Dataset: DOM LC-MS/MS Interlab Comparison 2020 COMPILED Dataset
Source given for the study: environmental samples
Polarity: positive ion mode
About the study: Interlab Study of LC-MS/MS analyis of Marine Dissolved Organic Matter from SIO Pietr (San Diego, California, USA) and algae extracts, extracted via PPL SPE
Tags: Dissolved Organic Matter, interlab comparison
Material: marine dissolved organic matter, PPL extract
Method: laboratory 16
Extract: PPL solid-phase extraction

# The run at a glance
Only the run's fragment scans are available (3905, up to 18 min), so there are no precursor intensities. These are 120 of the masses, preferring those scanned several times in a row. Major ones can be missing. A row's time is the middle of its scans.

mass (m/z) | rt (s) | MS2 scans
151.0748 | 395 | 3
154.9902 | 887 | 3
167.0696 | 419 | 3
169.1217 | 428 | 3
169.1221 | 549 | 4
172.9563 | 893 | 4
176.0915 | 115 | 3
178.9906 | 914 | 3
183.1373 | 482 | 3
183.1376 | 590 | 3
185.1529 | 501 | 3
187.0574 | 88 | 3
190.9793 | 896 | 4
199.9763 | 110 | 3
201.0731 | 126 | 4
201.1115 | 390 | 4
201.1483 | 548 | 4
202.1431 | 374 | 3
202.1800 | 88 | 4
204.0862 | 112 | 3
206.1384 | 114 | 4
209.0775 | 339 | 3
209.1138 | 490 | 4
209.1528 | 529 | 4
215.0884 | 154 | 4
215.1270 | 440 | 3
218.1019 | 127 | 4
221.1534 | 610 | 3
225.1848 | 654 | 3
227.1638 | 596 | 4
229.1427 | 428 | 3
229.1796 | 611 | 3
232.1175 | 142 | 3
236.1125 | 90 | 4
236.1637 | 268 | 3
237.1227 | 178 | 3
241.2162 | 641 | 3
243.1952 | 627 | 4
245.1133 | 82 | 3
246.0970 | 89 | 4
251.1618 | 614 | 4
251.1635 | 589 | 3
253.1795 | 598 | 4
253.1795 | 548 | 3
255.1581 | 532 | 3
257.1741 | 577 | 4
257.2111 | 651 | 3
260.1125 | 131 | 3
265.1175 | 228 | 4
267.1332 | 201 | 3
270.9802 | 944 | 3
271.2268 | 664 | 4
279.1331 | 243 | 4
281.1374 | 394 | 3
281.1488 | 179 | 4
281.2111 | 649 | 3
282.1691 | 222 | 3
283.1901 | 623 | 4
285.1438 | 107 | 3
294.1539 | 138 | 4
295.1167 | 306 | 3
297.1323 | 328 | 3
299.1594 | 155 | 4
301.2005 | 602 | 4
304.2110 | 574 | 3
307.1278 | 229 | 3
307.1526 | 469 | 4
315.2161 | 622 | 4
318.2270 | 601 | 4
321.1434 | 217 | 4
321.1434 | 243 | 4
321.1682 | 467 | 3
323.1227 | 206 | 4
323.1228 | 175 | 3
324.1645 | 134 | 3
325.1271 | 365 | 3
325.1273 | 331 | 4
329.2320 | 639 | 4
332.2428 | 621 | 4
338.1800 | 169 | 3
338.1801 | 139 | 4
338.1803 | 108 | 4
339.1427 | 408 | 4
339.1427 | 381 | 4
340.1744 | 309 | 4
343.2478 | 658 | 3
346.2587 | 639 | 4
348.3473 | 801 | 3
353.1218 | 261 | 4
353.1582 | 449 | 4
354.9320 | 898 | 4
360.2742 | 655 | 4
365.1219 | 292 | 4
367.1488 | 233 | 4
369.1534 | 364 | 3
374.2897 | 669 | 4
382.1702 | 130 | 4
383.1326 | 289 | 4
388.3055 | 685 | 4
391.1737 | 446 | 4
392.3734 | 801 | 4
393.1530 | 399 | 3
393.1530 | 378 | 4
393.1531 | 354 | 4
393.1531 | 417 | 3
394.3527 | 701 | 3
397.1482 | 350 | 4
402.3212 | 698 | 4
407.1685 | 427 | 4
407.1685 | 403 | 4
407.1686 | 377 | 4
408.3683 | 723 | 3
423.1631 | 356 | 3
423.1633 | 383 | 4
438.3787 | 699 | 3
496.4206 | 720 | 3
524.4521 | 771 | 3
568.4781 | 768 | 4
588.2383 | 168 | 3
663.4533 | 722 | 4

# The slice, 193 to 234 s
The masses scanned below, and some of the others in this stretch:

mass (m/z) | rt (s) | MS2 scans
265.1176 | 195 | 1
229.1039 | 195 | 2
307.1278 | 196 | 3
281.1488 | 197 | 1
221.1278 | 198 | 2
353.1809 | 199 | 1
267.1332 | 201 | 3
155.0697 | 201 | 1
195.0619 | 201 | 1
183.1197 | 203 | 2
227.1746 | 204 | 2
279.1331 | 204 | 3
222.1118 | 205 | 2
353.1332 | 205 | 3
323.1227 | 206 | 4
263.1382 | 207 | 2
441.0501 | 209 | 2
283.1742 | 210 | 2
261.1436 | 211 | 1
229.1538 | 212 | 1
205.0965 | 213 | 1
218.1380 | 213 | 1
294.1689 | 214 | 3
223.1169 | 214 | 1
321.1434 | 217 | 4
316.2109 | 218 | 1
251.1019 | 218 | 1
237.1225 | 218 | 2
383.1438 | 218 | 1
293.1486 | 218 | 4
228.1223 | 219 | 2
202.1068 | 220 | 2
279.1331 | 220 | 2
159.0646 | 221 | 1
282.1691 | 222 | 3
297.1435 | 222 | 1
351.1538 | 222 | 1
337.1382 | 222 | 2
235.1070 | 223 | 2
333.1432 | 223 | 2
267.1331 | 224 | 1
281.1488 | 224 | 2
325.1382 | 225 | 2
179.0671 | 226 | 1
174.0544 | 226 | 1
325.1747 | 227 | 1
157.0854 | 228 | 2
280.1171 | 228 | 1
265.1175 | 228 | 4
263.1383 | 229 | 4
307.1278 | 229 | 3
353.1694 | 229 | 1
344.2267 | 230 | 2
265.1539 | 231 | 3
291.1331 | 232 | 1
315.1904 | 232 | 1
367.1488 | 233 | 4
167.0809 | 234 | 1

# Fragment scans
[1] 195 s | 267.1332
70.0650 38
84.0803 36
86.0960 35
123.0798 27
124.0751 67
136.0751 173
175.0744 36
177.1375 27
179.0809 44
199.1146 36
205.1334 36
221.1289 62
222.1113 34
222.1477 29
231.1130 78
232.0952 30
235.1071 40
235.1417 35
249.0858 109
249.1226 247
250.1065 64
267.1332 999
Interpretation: Ion C13H19N2O4+, likely [M+H]+ of C13H18N2O4; structure open.
Peak assignments:
267.1332 precursor
250.1065 C13H16NO4+ (loss of NH3)
249.1226 C13H17N2O3+ (loss of H2O)
235.1071 C12H15N2O3+ (loss of CH4O)
232.0952 C13H14NO3+ (loss of H2O + NH3)
231.1130 C13H15N2O2+ (loss of 2 H2O)
222.1113 C12H16NO3+ (loss of CH3NO)
221.1289 C12H17N2O2+ (loss of CH2O2)
205.1334 C12H17N2O+ (loss of CH2O3)
179.0809 C9H11N2O2+ (loss of C4H8O2)
177.1375 C11H17N2+ (loss of C2H2O4)
175.0744 C11H11O2+ (loss of C2H8N2O2)
136.0751 C8H10NO+ (loss of C5H9NO3)
124.0751 C7H10NO+ (loss of C6H9NO3)
123.0798 C8H11O+ (loss of C5H8N2O3)
86.0960 C5H12N+ (loss of C8H7NO4)
84.0803 C5H10N+ (loss of C8H9NO4)
70.0650 C4H8N+ (loss of C9H11NO4)
Candidates for C13H18N2O4 [M+H]+, with the chance of each:
2-(4-aminobutanoylamino)-3-(4-hydroxyphenyl)propanoic acid, NCCCC(=O)NC(Cc1ccc(O)cc1)C(=O)O (7%)
jenamidine B, CC(=CC(C)O)C1=CC(=O)N2CCCC(=O)C2(O)N1 (3%)
CC(CC(N)=O)NC(Cc1ccc(O)cc1)C(=O)O (3%)
not listed (87%)

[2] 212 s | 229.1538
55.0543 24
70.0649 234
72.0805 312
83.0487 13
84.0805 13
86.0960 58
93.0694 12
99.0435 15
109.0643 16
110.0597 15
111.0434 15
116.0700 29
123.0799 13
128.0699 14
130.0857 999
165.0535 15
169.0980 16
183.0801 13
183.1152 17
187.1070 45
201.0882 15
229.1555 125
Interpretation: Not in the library, but it fragments like Valylproline (CC(C)C(N)C(=O)N1CCCC1C(=O)O) offset by +14.0157 = +CH2. 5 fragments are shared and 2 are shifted. So [M+H]+ of C11H20N2O3. Likely change: one more CH2 (methylated form or homolog). Treat the relationship as a lead only.
Peak assignments:
229.1555 precursor
130.0857 C6H12NO2+ (loss of C5H9NO)
116.0700 C5H10NO2+ (loss of C6H11NO)
86.0960 C5H12N+ (loss of C6H9NO3)
84.0805 C5H10N+ (loss of C6H11NO3)
72.0805 C4H10N+ (loss of C7H11NO3)
70.0649 C4H8N+ (loss of C7H13NO3)
55.0543 C4H7+ (loss of C7H14N2O3)

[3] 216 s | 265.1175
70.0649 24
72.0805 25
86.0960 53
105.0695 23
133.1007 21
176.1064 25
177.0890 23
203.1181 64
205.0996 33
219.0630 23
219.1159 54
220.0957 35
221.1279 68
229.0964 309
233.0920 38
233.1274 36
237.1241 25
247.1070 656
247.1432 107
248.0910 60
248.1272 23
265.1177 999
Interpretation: Ion C13H17N2O4+, likely [M+H]+ of C13H16N2O4; structure open.
Peak assignments:
265.1177 precursor
248.0910 C13H14NO4+ (loss of NH3)
247.1070 C13H15N2O3+ (loss of H2O)
233.0920 C12H13N2O3+ (loss of CH4O)
229.0964 C13H13N2O2+ (loss of 2 H2O)
221.1279 C12H17N2O2+ (loss of CO2)
220.0957 C12H14NO3+ (loss of CH3NO)
203.1181 C12H15N2O+ (loss of CH2O3)
86.0960 C5H12N+ (loss of C8H5NO4)

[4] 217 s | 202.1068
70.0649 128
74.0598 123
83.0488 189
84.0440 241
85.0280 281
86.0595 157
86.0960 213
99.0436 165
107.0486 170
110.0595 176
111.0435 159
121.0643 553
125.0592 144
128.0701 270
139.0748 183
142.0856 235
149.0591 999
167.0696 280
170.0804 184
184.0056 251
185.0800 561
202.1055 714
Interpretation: The ion is C9H16NO4+.
Peak assignments:
202.1055 precursor
185.0800 C9H13O4+ (loss of NH3)
170.0804 C8H12NO3+ (loss of CH4O)
167.0696 C9H11O3+ (loss of H2O + NH3)
149.0591 C9H9O2+ (loss of 2 H2O + NH3)
142.0856 C7H12NO2+ (loss of C2H4O2)
139.0748 C8H11O2+ (loss of CH5NO2)
128.0701 C6H10NO2+ (loss of C3H6O2)
125.0592 C7H9O2+ (loss of C2H7NO2)
121.0643 C8H9O+
111.0435 C6H7O2+ (loss of C3H9NO2)
110.0595 C6H8NO+ (loss of C3H8O3)
107.0486 C7H7O+
99.0436 C5H7O2+ (loss of C4H9NO2)
86.0960 C5H12N+ (loss of C4H4O4)
86.0595 C4H8NO+ (loss of C5H8O3)
85.0280 C4H5O2+ (loss of C5H11NO2)
84.0440 C4H6NO+ (loss of C5H10O3)
83.0488 C5H7O+ (loss of C4H9NO3)
74.0598 C3H8NO+ (loss of C6H8O3)
70.0649 C4H8N+ (loss of C5H8O4)

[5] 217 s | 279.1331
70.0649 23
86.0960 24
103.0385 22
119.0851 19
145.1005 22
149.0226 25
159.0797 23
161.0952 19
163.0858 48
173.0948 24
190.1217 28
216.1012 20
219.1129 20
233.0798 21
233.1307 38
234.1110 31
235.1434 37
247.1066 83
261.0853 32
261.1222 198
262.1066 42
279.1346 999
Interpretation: The ion is C14H19N2O4+.
Peak assignments:
279.1346 precursor
262.1066 C14H16NO4+ (loss of NH3)
261.1222 C14H17N2O3+ (loss of H2O)
247.1066 C13H15N2O3+ (loss of CH4O)
235.1434 C13H19N2O2+ (loss of CO2)
234.1110 C13H16NO3+ (loss of CH3NO)
233.0798 C13H13O4+ (loss of CH6N2)
219.1129 C12H15N2O2+ (loss of C2H4O2)
216.1012 C13H14NO2+ (loss of CH5NO2)
190.1217 C12H16NO+ (loss of C2H3NO3)
173.0948 C12H13O+ (loss of C2H6N2O3)
163.0858 C9H11N2O+ (loss of C5H8O3)
161.0952 C11H13O+ (loss of C3H6N2O3)
159.0797 C11H11O+ (loss of C3H8N2O3)
149.0226 C8H5O3+ (loss of C6H14N2O)
145.1005 C11H13+ (loss of C3H6N2O4)
119.0851 C9H11+ (loss of C5H8N2O4)
103.0385 C4H7O3+ (loss of C10H12N2O)
86.0960 C5H12N+ (loss of C9H7NO4)
70.0649 C4H8N+

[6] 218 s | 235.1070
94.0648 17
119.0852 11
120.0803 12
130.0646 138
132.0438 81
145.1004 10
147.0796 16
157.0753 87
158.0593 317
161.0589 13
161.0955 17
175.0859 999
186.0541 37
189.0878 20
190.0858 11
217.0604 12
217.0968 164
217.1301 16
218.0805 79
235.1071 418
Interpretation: The ion is C12H15N2O3+.
Peak assignments:
235.1071 precursor
218.0805 C12H12NO3+ (loss of NH3)
217.0968 C12H13N2O2+ (loss of H2O)
175.0859 C10H11N2O+ (loss of C2H4O2)
158.0593 C10H8NO+ (loss of C2H7NO2)
157.0753 C10H9N2+ (loss of C2H6O3)
132.0438 C8H6NO+ (loss of C4H9NO2)
130.0646 C9H8N+ (loss of C3H7NO3)

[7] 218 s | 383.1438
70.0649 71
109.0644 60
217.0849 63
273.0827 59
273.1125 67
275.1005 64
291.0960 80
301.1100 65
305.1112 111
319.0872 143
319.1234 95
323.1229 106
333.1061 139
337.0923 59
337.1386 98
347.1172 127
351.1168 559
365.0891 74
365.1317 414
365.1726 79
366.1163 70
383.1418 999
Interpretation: Ion C17H23N2O8+, likely [M+H]+ of C17H22N2O8; structure open.
Peak assignments:
383.1418 precursor
366.1163 C17H20NO8+ (loss of NH3)
365.1317 C17H21N2O7+ (loss of H2O)
351.1168 C16H19N2O7+ (loss of CH4O)
337.1386 C16H21N2O6+ (loss of CH2O2)
337.0923 C16H17O8+ (loss of CH6N2)
333.1061 C16H17N2O6+
323.1229 C15H19N2O6+ (loss of C2H4O2)
319.1234 C13H21NO8+•
305.1112 C15H17N2O5+ (loss of C2H6O3)
291.0960 C14H15N2O5+ (loss of C3H8O3)
275.1005 C14H15N2O4+ (loss of C3H8O4)
273.1125 C16H17O4+ (loss of CH6N2O4)
273.0827 C11H15NO7+•
217.0849 C13H13O3+ (loss of C4H10N2O5)
109.0644 C7H9O+
70.0649 C4H8N+

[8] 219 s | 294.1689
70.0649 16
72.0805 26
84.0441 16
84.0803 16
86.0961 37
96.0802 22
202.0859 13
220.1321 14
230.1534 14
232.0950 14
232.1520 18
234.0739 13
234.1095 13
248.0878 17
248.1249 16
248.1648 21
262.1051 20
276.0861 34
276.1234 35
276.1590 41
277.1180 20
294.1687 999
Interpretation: The ion is C16H24NO4+.
Peak assignments:
294.1687 precursor
276.1590 C16H22NO3+ (loss of H2O)
248.1648 C15H22NO2+ (loss of CH2O2)
232.0950 C13H14NO3+
230.1534 C15H20NO+ (loss of CH2O2 + H2O)
220.1321 C13H18NO2+ (loss of C3H6O2)
96.0802 C6H10N+ (loss of C10H14O4)
86.0961 C5H12N+
84.0803 C5H10N+
84.0441 C4H6NO+
72.0805 C4H10N+
70.0649 C4H8N+

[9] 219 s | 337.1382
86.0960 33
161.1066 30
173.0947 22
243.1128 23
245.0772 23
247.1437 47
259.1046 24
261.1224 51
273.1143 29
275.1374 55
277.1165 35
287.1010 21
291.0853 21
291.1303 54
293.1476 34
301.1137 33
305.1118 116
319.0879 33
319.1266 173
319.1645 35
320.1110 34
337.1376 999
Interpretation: The ion is C16H21N2O6+.
Peak assignments:
337.1376 precursor
320.1110 C16H18NO6+ (loss of NH3)
319.1266 C16H19N2O5+ (loss of H2O)
305.1118 C15H17N2O5+ (loss of CH4O)
293.1476 C15H21N2O4+ (loss of CO2)
291.0853 C15H15O6+ (loss of CH6N2)
287.1010 C15H15N2O4+
277.1165 C14H17N2O4+ (loss of C2H4O2)
275.1374 C15H19N2O3+ (loss of CH2O3)
261.1224 C14H17N2O3+ (loss of C2H4O3)
259.1046 C11H17NO6+•
247.1437 C14H19N2O2+ (loss of C2H2O4)
245.0772 C9H13N2O6+ (loss of C7H8)
243.1128 C14H15N2O2+ (loss of C2H6O4)
173.0947 C12H13O+ (loss of C4H8N2O5)
161.1066 C10H13N2+ (loss of C6H8O6)
86.0960 C5H12N+

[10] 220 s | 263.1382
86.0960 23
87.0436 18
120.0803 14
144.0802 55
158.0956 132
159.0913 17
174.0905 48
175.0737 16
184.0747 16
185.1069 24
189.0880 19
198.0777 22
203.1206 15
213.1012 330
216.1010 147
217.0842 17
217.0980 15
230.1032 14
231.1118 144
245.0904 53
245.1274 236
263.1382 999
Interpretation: The ion is C14H19N2O3+.
Peak assignments:
263.1382 precursor
245.1274 C14H17N2O2+ (loss of H2O)
231.1118 C13H15N2O2+ (loss of CH4O)
217.0980 C12H13N2O2+ (loss of C2H6O)
217.0842 C13H13O3+ (loss of CH6N2)
216.1010 C13H14NO2+ (loss of CH5NO)
213.1012 C13H13N2O+
185.1069 C12H13N2+ (loss of C2H6O3)
184.0747 C12H10NO+
175.0737 C11H11O2+ (loss of C3H8N2O)
174.0905 C11H12NO+ (loss of C3H7NO2)
159.0913 C10H11N2+ (loss of C4H8O3)
158.0956 C11H12N+ (loss of C3H7NO3)
144.0802 C10H10N+ (loss of C4H9NO3)
120.0803 C8H10N+ (loss of C6H9NO3)
87.0436 C4H7O2+ (loss of C10H12N2O)
86.0960 C5H12N+ (loss of C9H7NO3)

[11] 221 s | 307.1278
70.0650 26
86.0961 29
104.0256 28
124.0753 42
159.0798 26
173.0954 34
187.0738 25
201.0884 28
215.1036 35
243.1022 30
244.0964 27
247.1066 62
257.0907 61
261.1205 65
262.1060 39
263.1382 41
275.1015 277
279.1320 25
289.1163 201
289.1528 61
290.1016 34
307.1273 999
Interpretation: The ion is C15H19N2O5+.
Peak assignments:
307.1273 precursor
290.1016 C15H16NO5+ (loss of NH3)
289.1163 C15H17N2O4+ (loss of H2O)
279.1320 C14H19N2O4+ (loss of CO)
275.1015 C14H15N2O4+ (loss of CH4O)
263.1382 C14H19N2O3+ (loss of CO2)
262.1060 C14H16NO4+ (loss of CH3NO)
257.0907 C14H13N2O3+
247.1066 C13H15N2O3+ (loss of C2H4O2)
244.0964 C14H14NO3+ (loss of CH5NO2)
215.1036 C9H15N2O4+ (loss of C6H4O)
187.0738 C12H11O2+ (loss of C3H8N2O3)
173.0954 C12H13O+ (loss of C3H6N2O4)
159.0798 C11H11O+ (loss of C4H8N2O4)
124.0753 C7H10NO+ (loss of C8H9NO4)
104.0256 C7H4O+•
86.0961 C5H12N+
70.0650 C4H8N+

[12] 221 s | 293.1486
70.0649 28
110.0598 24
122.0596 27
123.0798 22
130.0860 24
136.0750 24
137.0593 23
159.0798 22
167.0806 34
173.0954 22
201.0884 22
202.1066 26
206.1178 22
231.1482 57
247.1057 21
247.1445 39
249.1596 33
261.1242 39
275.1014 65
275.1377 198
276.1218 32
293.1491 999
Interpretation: The ion is C15H21N2O4+.
Peak assignments:
293.1491 precursor
276.1218 C15H18NO4+ (loss of NH3)
275.1377 C15H19N2O3+ (loss of H2O)
261.1242 C14H17N2O3+ (loss of CH4O)
249.1596 C14H21N2O2+ (loss of CO2)
247.1445 C14H19N2O2+ (loss of CH2O2)
247.1057 C13H15N2O3+ (loss of C2H6O)
231.1482 C14H19N2O+ (loss of CH2O3)
206.1178 C12H16NO2+ (loss of C3H5NO2)
202.1066 C9H16NO4+ (loss of C6H5N)
173.0954 C12H13O+ (loss of C3H8N2O3)
167.0806 C8H11N2O2+ (loss of C7H10O2)
159.0798 C11H11O+ (loss of C4H10N2O3)
137.0593 C8H9O2+ (loss of C7H12N2O2)
136.0750 C8H10NO+ (loss of C7H11NO3)
130.0860 C6H12NO2+ (loss of C9H9NO2)
123.0798 C8H11O+ (loss of C7H10N2O3)
122.0596 C7H8NO+ (loss of C8H13NO3)
110.0598 C6H8NO+ (loss of C9H13NO3)
70.0649 C4H8N+

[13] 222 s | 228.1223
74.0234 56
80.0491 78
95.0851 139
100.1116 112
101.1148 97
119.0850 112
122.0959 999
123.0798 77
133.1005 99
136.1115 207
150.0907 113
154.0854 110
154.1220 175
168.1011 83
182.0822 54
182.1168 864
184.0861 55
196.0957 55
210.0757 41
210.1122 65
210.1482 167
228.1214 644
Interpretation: Ion C11H18NO4+, likely [M+H]+ of C11H17NO4; structure open. Likely class: Carboxylic acids and derivatives.
Peak assignments:
228.1214 precursor
210.1122 C11H16NO3+ (loss of H2O)
196.0957 C10H14NO3+ (loss of CH4O)
182.1168 C10H16NO2+ (loss of CH2O2)
168.1011 C9H14NO2+ (loss of C2H4O2)
154.1220 C9H16NO+ (loss of C2H2O3)
154.0854 C8H12NO2+ (loss of C3H6O2)
150.0907 C9H12NO+ (loss of C2H6O3)
136.1115 C9H14N+ (loss of C2H4O4)
133.1005 C10H13+ (loss of CH5NO4)
123.0798 C8H11O+ (loss of C3H7NO3)
122.0959 C8H12N+ (loss of C3H6O4)
119.0850 C9H11+ (loss of C2H7NO4)
100.1116 C6H14N+ (loss of C5H4O4)
95.0851 C7H11+ (loss of C4H7NO4)
80.0491 C5H6N+ (loss of C6H12O4)
74.0234 C2H4NO2+ (loss of C9H14O2)
Candidates for C11H17NO4 [M+H]+, with the chance of each:
C=C(C)C1CNC(C(=O)O)C1CC(=O)OC (in silico) (15%)
not listed (85%)

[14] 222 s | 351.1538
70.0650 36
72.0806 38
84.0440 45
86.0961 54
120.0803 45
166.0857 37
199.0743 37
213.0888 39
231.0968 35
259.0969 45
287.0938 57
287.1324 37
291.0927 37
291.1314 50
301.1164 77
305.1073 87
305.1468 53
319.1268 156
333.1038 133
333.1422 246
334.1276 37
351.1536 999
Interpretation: The ion is C17H23N2O6+.
Peak assignments:
351.1536 precursor
334.1276 C17H20NO6+ (loss of NH3)
333.1422 C17H21N2O5+ (loss of H2O)
319.1268 C16H19N2O5+ (loss of CH4O)
305.1468 C16H21N2O4+ (loss of CH2O2)
301.1164 C16H17N2O4+
291.1314 C15H19N2O4+ (loss of C2H4O2)
259.0969 C15H15O4+ (loss of C2H8N2O2)
231.0968 C9H15N2O5+ (loss of C8H8O)
199.0743 C13H11O2+ (loss of C4H12N2O4)
166.0857 C9H12NO2+ (loss of C8H11NO4)
120.0803 C8H10N+
86.0961 C5H12N+
84.0440 C4H6NO+
72.0806 C4H10N+
70.0650 C4H8N+

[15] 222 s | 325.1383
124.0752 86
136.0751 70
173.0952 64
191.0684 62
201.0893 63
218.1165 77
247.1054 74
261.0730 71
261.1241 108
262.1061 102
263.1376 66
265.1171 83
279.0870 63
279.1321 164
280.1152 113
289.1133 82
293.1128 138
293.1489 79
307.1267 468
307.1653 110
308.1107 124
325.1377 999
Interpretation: The ion is C15H21N2O6+.
Peak assignments:
325.1377 precursor
308.1107 C15H18NO6+ (loss of NH3)
307.1267 C15H19N2O5+ (loss of H2O)
293.1128 C14H17N2O5+ (loss of CH4O)
279.1321 C14H19N2O4+ (loss of CH2O2)
279.0870 C14H15O6+ (loss of CH6N2)
265.1171 C13H17N2O4+ (loss of C2H4O2)
263.1376 C14H19N2O3+ (loss of CH2O3)
262.1061 C14H16NO4+ (loss of CH5NO2)
261.1241 C14H17N2O3+ (loss of CH2O2 + H2O)
247.1054 C13H15N2O3+ (loss of C2H6O3)
218.1165 C13H16NO2+ (loss of C2H5NO4)
201.0893 C13H13O2+ (loss of C2H8N2O4)
173.0952 C12H13O+ (loss of C3H8N2O5)
136.0751 C8H10NO+ (loss of C7H11NO5)
124.0752 C7H10NO+

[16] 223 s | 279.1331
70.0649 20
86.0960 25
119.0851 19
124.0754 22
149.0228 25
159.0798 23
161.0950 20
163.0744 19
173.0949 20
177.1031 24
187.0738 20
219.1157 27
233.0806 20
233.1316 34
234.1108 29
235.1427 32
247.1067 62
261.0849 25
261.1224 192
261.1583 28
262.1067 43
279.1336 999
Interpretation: The ion is C14H19N2O4+.
Peak assignments:
279.1336 precursor
262.1067 C14H16NO4+ (loss of NH3)
261.1224 C14H17N2O3+ (loss of H2O)
247.1067 C13H15N2O3+ (loss of CH4O)
235.1427 C13H19N2O2+ (loss of CO2)
234.1108 C13H16NO3+ (loss of CH3NO)
233.0806 C13H13O4+ (loss of CH6N2)
187.0738 C12H11O2+ (loss of C2H8N2O2)
177.1031 C10H13N2O+ (loss of C4H6O3)
173.0949 C12H13O+ (loss of C2H6N2O3)
163.0744 C10H11O2+ (loss of C4H8N2O2)
161.0950 C11H13O+ (loss of C3H6N2O3)
159.0798 C11H11O+ (loss of C3H8N2O3)
149.0228 C8H5O3+ (loss of C6H14N2O)
124.0754 C7H10NO+ (loss of C7H9NO3)
119.0851 C9H11+ (loss of C5H8N2O4)
86.0960 C5H12N+ (loss of C9H7NO4)
70.0649 C4H8N+

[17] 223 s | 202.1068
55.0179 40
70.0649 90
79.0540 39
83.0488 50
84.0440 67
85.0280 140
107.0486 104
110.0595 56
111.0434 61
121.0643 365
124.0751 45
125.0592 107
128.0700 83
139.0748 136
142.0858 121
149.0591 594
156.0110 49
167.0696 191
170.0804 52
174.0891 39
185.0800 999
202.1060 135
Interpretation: The ion is C9H16NO4+.
Peak assignments:
202.1060 precursor
185.0800 C9H13O4+ (loss of NH3)
170.0804 C8H12NO3+ (loss of CH4O)
167.0696 C9H11O3+ (loss of H2O + NH3)
149.0591 C9H9O2+ (loss of 2 H2O + NH3)
142.0858 C7H12NO2+ (loss of C2H4O2)
139.0748 C8H11O2+ (loss of CH5NO2)
128.0700 C6H10NO2+ (loss of C3H6O2)
125.0592 C7H9O2+ (loss of C2H7NO2)
124.0751 C7H10NO+ (loss of C2H6O3)
121.0643 C8H9O+
111.0434 C6H7O2+ (loss of C3H9NO2)
110.0595 C6H8NO+ (loss of C3H8O3)
107.0486 C7H7O+
85.0280 C4H5O2+ (loss of C5H11NO2)
84.0440 C4H6NO+ (loss of C5H10O3)
83.0488 C5H7O+ (loss of C4H9NO3)
70.0649 C4H8N+ (loss of C5H8O4)
55.0179 C3H3O+ (loss of C6H13NO3)

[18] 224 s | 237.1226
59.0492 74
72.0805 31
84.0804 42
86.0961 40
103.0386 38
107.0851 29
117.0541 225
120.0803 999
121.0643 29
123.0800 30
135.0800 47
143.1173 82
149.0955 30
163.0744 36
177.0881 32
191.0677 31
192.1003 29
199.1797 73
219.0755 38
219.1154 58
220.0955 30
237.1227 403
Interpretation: The ion is C12H17N2O3+. Likely class: Carboxylic acids and derivatives.
Peak assignments:
237.1227 precursor
135.0800 C9H11O+ (loss of C3H6N2O2)
120.0803 C8H10N+ (loss of C4H7NO3)
117.0541 C5H9O3+ (loss of C7H8N2)
86.0961 C5H12N+ (loss of C7H5NO3)
84.0804 C5H10N+ (loss of C7H7NO3)
59.0492 C3H7O+ (loss of C9H10N2O2)

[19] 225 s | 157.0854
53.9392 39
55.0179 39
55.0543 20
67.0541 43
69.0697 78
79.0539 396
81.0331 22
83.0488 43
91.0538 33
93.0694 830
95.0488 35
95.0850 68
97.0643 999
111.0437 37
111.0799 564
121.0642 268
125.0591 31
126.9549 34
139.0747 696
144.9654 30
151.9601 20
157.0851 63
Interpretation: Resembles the [M+H-H2O]+ spectrum of Sebacic acid (O=C(O)CCCCCCCCC(=O)O, m/z 185.1172); the precursor differs by -C2H4. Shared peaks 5, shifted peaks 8. That gives C8H13O3+. The link is tentative.
Peak assignments:
157.0851 precursor
139.0747 C8H11O2+ (loss of H2O)
121.0642 C8H9O+ (loss of 2 H2O)
111.0799 C7H11O+ (loss of CH2O2)
111.0437 C6H7O2+ (loss of C2H6O)
97.0643 C6H9O+ (loss of C2H4O2)
95.0850 C7H11+ (loss of CH2O3)
93.0694 C7H9+ (loss of CH2O2 + H2O)
91.0538 C7H7+
83.0488 C5H7O+ (loss of C3H6O2)
79.0539 C6H7+ (loss of C2H6O3)
69.0697 C5H9+ (loss of C3H4O3)
67.0541 C5H7+ (loss of C3H6O3)
55.0179 C3H3O+ (loss of C5H10O2)

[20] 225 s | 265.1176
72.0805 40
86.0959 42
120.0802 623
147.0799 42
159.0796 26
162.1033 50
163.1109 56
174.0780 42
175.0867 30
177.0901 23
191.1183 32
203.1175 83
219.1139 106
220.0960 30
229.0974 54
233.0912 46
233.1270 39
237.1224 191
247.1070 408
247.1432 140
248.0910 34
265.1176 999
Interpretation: The ion is C13H17N2O4+. Possibly formed in the source.
Peak assignments:
265.1176 precursor
248.0910 C13H14NO4+ (loss of NH3)
247.1070 C13H15N2O3+ (loss of H2O)
237.1224 C12H17N2O3+ (loss of CO)
233.0912 C12H13N2O3+ (loss of CH4O)
229.0974 C13H13N2O2+ (loss of 2 H2O)
220.0960 C12H14NO3+ (loss of CH3NO)
203.1175 C12H15N2O+ (loss of CH2O3)
191.1183 C11H15N2O+ (loss of C2H2O3)
175.0867 C10H11N2O+ (loss of C3H6O3)
163.1109 C11H15O+ (loss of C2H2N2O3)
159.0796 C11H11O+ (loss of C2H6N2O3)
147.0799 C10H11O+ (loss of C3H6N2O3)
120.0802 C8H10N+ (loss of C5H7NO4)
86.0959 C5H12N+ (loss of C8H5NO4)
72.0805 C4H10N+ (loss of C9H7NO4)

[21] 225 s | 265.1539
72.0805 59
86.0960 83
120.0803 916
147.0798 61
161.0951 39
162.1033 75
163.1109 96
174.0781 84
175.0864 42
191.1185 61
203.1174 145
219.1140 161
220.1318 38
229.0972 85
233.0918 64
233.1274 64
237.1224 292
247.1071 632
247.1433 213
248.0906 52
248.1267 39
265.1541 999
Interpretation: Ion C14H21N2O3+, likely [M+H]+ of C14H20N2O3; structure open. Likely class: Carboxylic acids and derivatives.
Peak assignments:
265.1541 precursor
248.1267 C14H18NO3+ (loss of NH3)
247.1433 C14H19N2O2+ (loss of H2O)
237.1224 C12H17N2O3+ (loss of C2H4)
233.1274 C13H17N2O2+ (loss of CH4O)
220.1318 C13H18NO2+ (loss of CH3NO)
203.1174 C12H15N2O+ (loss of C2H6O2)
191.1185 C11H15N2O+ (loss of C3H6O2)
175.0864 C10H11N2O+ (loss of C4H10O2)
163.1109 C11H15O+ (loss of C3H6N2O2)
161.0951 C11H13O+ (loss of C3H8N2O2)
147.0798 C10H11O+ (loss of C4H10N2O2)
120.0803 C8H10N+ (loss of C6H11NO3)
86.0960 C5H12N+ (loss of C9H9NO3)
72.0805 C4H10N+ (loss of C10H11NO3)

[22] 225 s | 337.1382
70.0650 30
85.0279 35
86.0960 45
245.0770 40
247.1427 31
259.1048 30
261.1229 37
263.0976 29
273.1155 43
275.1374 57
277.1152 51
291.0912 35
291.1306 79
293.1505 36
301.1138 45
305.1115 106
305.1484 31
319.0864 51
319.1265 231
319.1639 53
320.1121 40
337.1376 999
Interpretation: The ion is C16H21N2O6+.
Peak assignments:
337.1376 precursor
320.1121 C16H18NO6+ (loss of NH3)
319.1265 C16H19N2O5+ (loss of H2O)
305.1115 C15H17N2O5+ (loss of CH4O)
293.1505 C15H21N2O4+ (loss of CO2)
275.1374 C15H19N2O3+ (loss of CH2O3)
261.1229 C14H17N2O3+ (loss of C2H4O3)
259.1048 C11H17NO6+•
247.1427 C14H19N2O2+ (loss of C2H2O4)
245.0770 C9H13N2O6+ (loss of C7H8)
86.0960 C5H12N+
85.0279 C4H5O2+
70.0650 C4H8N+

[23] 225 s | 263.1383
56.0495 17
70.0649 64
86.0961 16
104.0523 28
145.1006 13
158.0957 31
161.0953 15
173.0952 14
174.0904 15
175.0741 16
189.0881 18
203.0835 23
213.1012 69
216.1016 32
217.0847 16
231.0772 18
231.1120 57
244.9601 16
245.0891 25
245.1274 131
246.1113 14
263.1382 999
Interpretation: The ion is C14H19N2O3+.
Peak assignments:
263.1382 precursor
246.1113 C14H16NO3+ (loss of NH3)
245.1274 C14H17N2O2+ (loss of H2O)
231.1120 C13H15N2O2+ (loss of CH4O)
217.0847 C13H13O3+ (loss of CH6N2)
216.1016 C13H14NO2+ (loss of CH5NO)
213.1012 C13H13N2O+
175.0741 C11H11O2+ (loss of C3H8N2O)
174.0904 C11H12NO+ (loss of C3H7NO2)
173.0952 C12H13O+ (loss of C2H6N2O2)
161.0953 C11H13O+ (loss of C3H6N2O2)
158.0957 C11H12N+ (loss of C3H7NO3)
145.1006 C11H13+ (loss of C3H6N2O3)
86.0961 C5H12N+ (loss of C9H7NO3)
70.0649 C4H8N+ (loss of C10H11NO3)
56.0495 C3H6N+

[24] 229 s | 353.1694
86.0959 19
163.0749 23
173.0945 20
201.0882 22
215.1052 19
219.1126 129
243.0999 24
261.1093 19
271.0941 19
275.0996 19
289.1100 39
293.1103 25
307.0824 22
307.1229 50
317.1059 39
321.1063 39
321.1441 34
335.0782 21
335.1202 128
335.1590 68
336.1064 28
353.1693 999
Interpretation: Tentative composition C17H25N2O6+. This ion alone may not settle the call.
Peak assignments:
353.1693 precursor
335.1590 C17H23N2O5+ (loss of H2O)
321.1441 C16H21N2O5+ (loss of CH4O)
271.0941 C16H15O4+
261.1093 C10H17N2O6+ (loss of C7H8)
243.0999 C15H15O3+
219.1126 C12H15N2O2+ (loss of C5H10O4)
215.1052 C14H15O2+ (loss of C3H10N2O4)
173.0945 C12H13O+ (loss of C5H12N2O5)
163.0749 C10H11O2+ (loss of C7H14N2O4)
86.0959 C5H12N+

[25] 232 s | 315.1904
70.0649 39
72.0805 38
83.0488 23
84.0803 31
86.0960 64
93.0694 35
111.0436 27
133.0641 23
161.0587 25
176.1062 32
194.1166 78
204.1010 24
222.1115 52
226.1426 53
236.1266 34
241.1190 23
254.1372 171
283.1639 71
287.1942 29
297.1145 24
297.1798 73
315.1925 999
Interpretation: Ion C15H27N2O5+; neutral C15H26N2O5, RDBE 4; structure open.
Peak assignments:
315.1925 precursor
297.1798 C15H25N2O4+ (loss of H2O)
287.1942 C14H27N2O4+ (loss of CO)
283.1639 C14H23N2O4+ (loss of CH4O)
254.1372 C13H20NO4+ (loss of C2H7NO)
241.1190 C11H17N2O4+ (loss of C4H10O)
236.1266 C13H18NO3+
226.1426 C12H20NO3+ (loss of C3H7NO2)
222.1115 C12H16NO3+
204.1010 C12H14NO2+
194.1166 C11H16NO2+ (loss of C4H11NO3)
161.0587 C10H9O2+
133.0641 C9H9O+
111.0436 C6H7O2+
93.0694 C7H9+
86.0960 C5H12N+
84.0803 C5H10N+
83.0488 C5H7O+
72.0805 C4H10N+
70.0649 C4H8N+

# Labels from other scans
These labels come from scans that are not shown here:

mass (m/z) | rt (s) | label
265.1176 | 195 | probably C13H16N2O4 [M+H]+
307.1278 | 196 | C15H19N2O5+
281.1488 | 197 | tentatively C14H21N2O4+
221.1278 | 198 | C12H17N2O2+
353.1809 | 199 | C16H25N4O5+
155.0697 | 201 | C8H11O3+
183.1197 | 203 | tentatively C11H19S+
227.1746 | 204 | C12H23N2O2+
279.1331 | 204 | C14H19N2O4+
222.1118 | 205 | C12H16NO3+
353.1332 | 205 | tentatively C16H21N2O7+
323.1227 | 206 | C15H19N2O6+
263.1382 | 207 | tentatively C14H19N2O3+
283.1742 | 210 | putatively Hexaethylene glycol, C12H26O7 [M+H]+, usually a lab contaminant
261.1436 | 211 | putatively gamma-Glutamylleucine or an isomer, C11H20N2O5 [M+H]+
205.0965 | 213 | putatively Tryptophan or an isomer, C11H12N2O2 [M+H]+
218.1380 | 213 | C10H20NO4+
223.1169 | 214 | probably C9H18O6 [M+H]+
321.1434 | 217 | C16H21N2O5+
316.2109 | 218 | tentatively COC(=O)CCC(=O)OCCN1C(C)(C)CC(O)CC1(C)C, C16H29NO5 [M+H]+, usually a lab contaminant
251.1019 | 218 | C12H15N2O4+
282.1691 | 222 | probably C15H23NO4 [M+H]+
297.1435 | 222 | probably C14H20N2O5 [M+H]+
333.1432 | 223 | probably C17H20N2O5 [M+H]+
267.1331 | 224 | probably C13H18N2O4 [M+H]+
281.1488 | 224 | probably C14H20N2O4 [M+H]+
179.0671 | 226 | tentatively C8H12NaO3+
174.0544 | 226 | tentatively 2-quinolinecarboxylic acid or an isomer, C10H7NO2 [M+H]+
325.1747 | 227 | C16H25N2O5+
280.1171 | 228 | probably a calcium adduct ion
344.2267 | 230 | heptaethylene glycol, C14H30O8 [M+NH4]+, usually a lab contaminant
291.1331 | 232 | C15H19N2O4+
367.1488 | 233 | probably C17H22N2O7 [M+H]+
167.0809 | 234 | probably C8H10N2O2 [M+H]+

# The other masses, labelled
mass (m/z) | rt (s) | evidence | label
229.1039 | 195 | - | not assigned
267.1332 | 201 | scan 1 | probably C13H18N2O4 [M+H]+
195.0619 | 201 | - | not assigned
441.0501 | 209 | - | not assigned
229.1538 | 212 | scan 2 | probably C11H20N2O3 [M+H]+
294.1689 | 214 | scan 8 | C16H24NO4+
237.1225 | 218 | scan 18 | C12H17N2O3+
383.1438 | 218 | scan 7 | probably C17H22N2O8 [M+H]+
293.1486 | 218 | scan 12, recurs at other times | C15H21N2O4+ (perhaps background, or a peak's tail)
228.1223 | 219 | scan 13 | probably C11H17NO4 [M+H]+
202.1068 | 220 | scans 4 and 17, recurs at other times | C9H16NO4+ (perhaps background, or a peak's tail)
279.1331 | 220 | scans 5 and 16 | C14H19N2O4+
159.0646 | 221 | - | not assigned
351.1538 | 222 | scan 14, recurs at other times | C17H23N2O6+ (perhaps background, or a peak's tail)
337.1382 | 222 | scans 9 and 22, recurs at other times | C16H21N2O6+ (perhaps background, or a peak's tail)
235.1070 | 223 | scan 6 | C12H15N2O3+
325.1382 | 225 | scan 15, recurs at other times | C15H21N2O6+ (perhaps background, or a peak's tail)
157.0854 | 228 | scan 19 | C8H13O3+
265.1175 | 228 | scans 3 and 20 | probably C13H16N2O4 [M+H]+
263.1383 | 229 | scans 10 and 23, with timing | probably [M+H-H2O]+ of the molecule that gives 281.1488 (C14H20N2O4)
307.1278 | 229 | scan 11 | C15H19N2O5+
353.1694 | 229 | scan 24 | tentatively C17H25N2O6+
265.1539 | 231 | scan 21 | probably C14H20N2O3 [M+H]+
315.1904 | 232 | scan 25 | C15H27N2O5+

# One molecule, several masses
- At 224 s, 2 masses probably come from one molecule, C14H20N2O4: 281.1488 [M+H]+ and 263.1383 [M+H-H2O]+.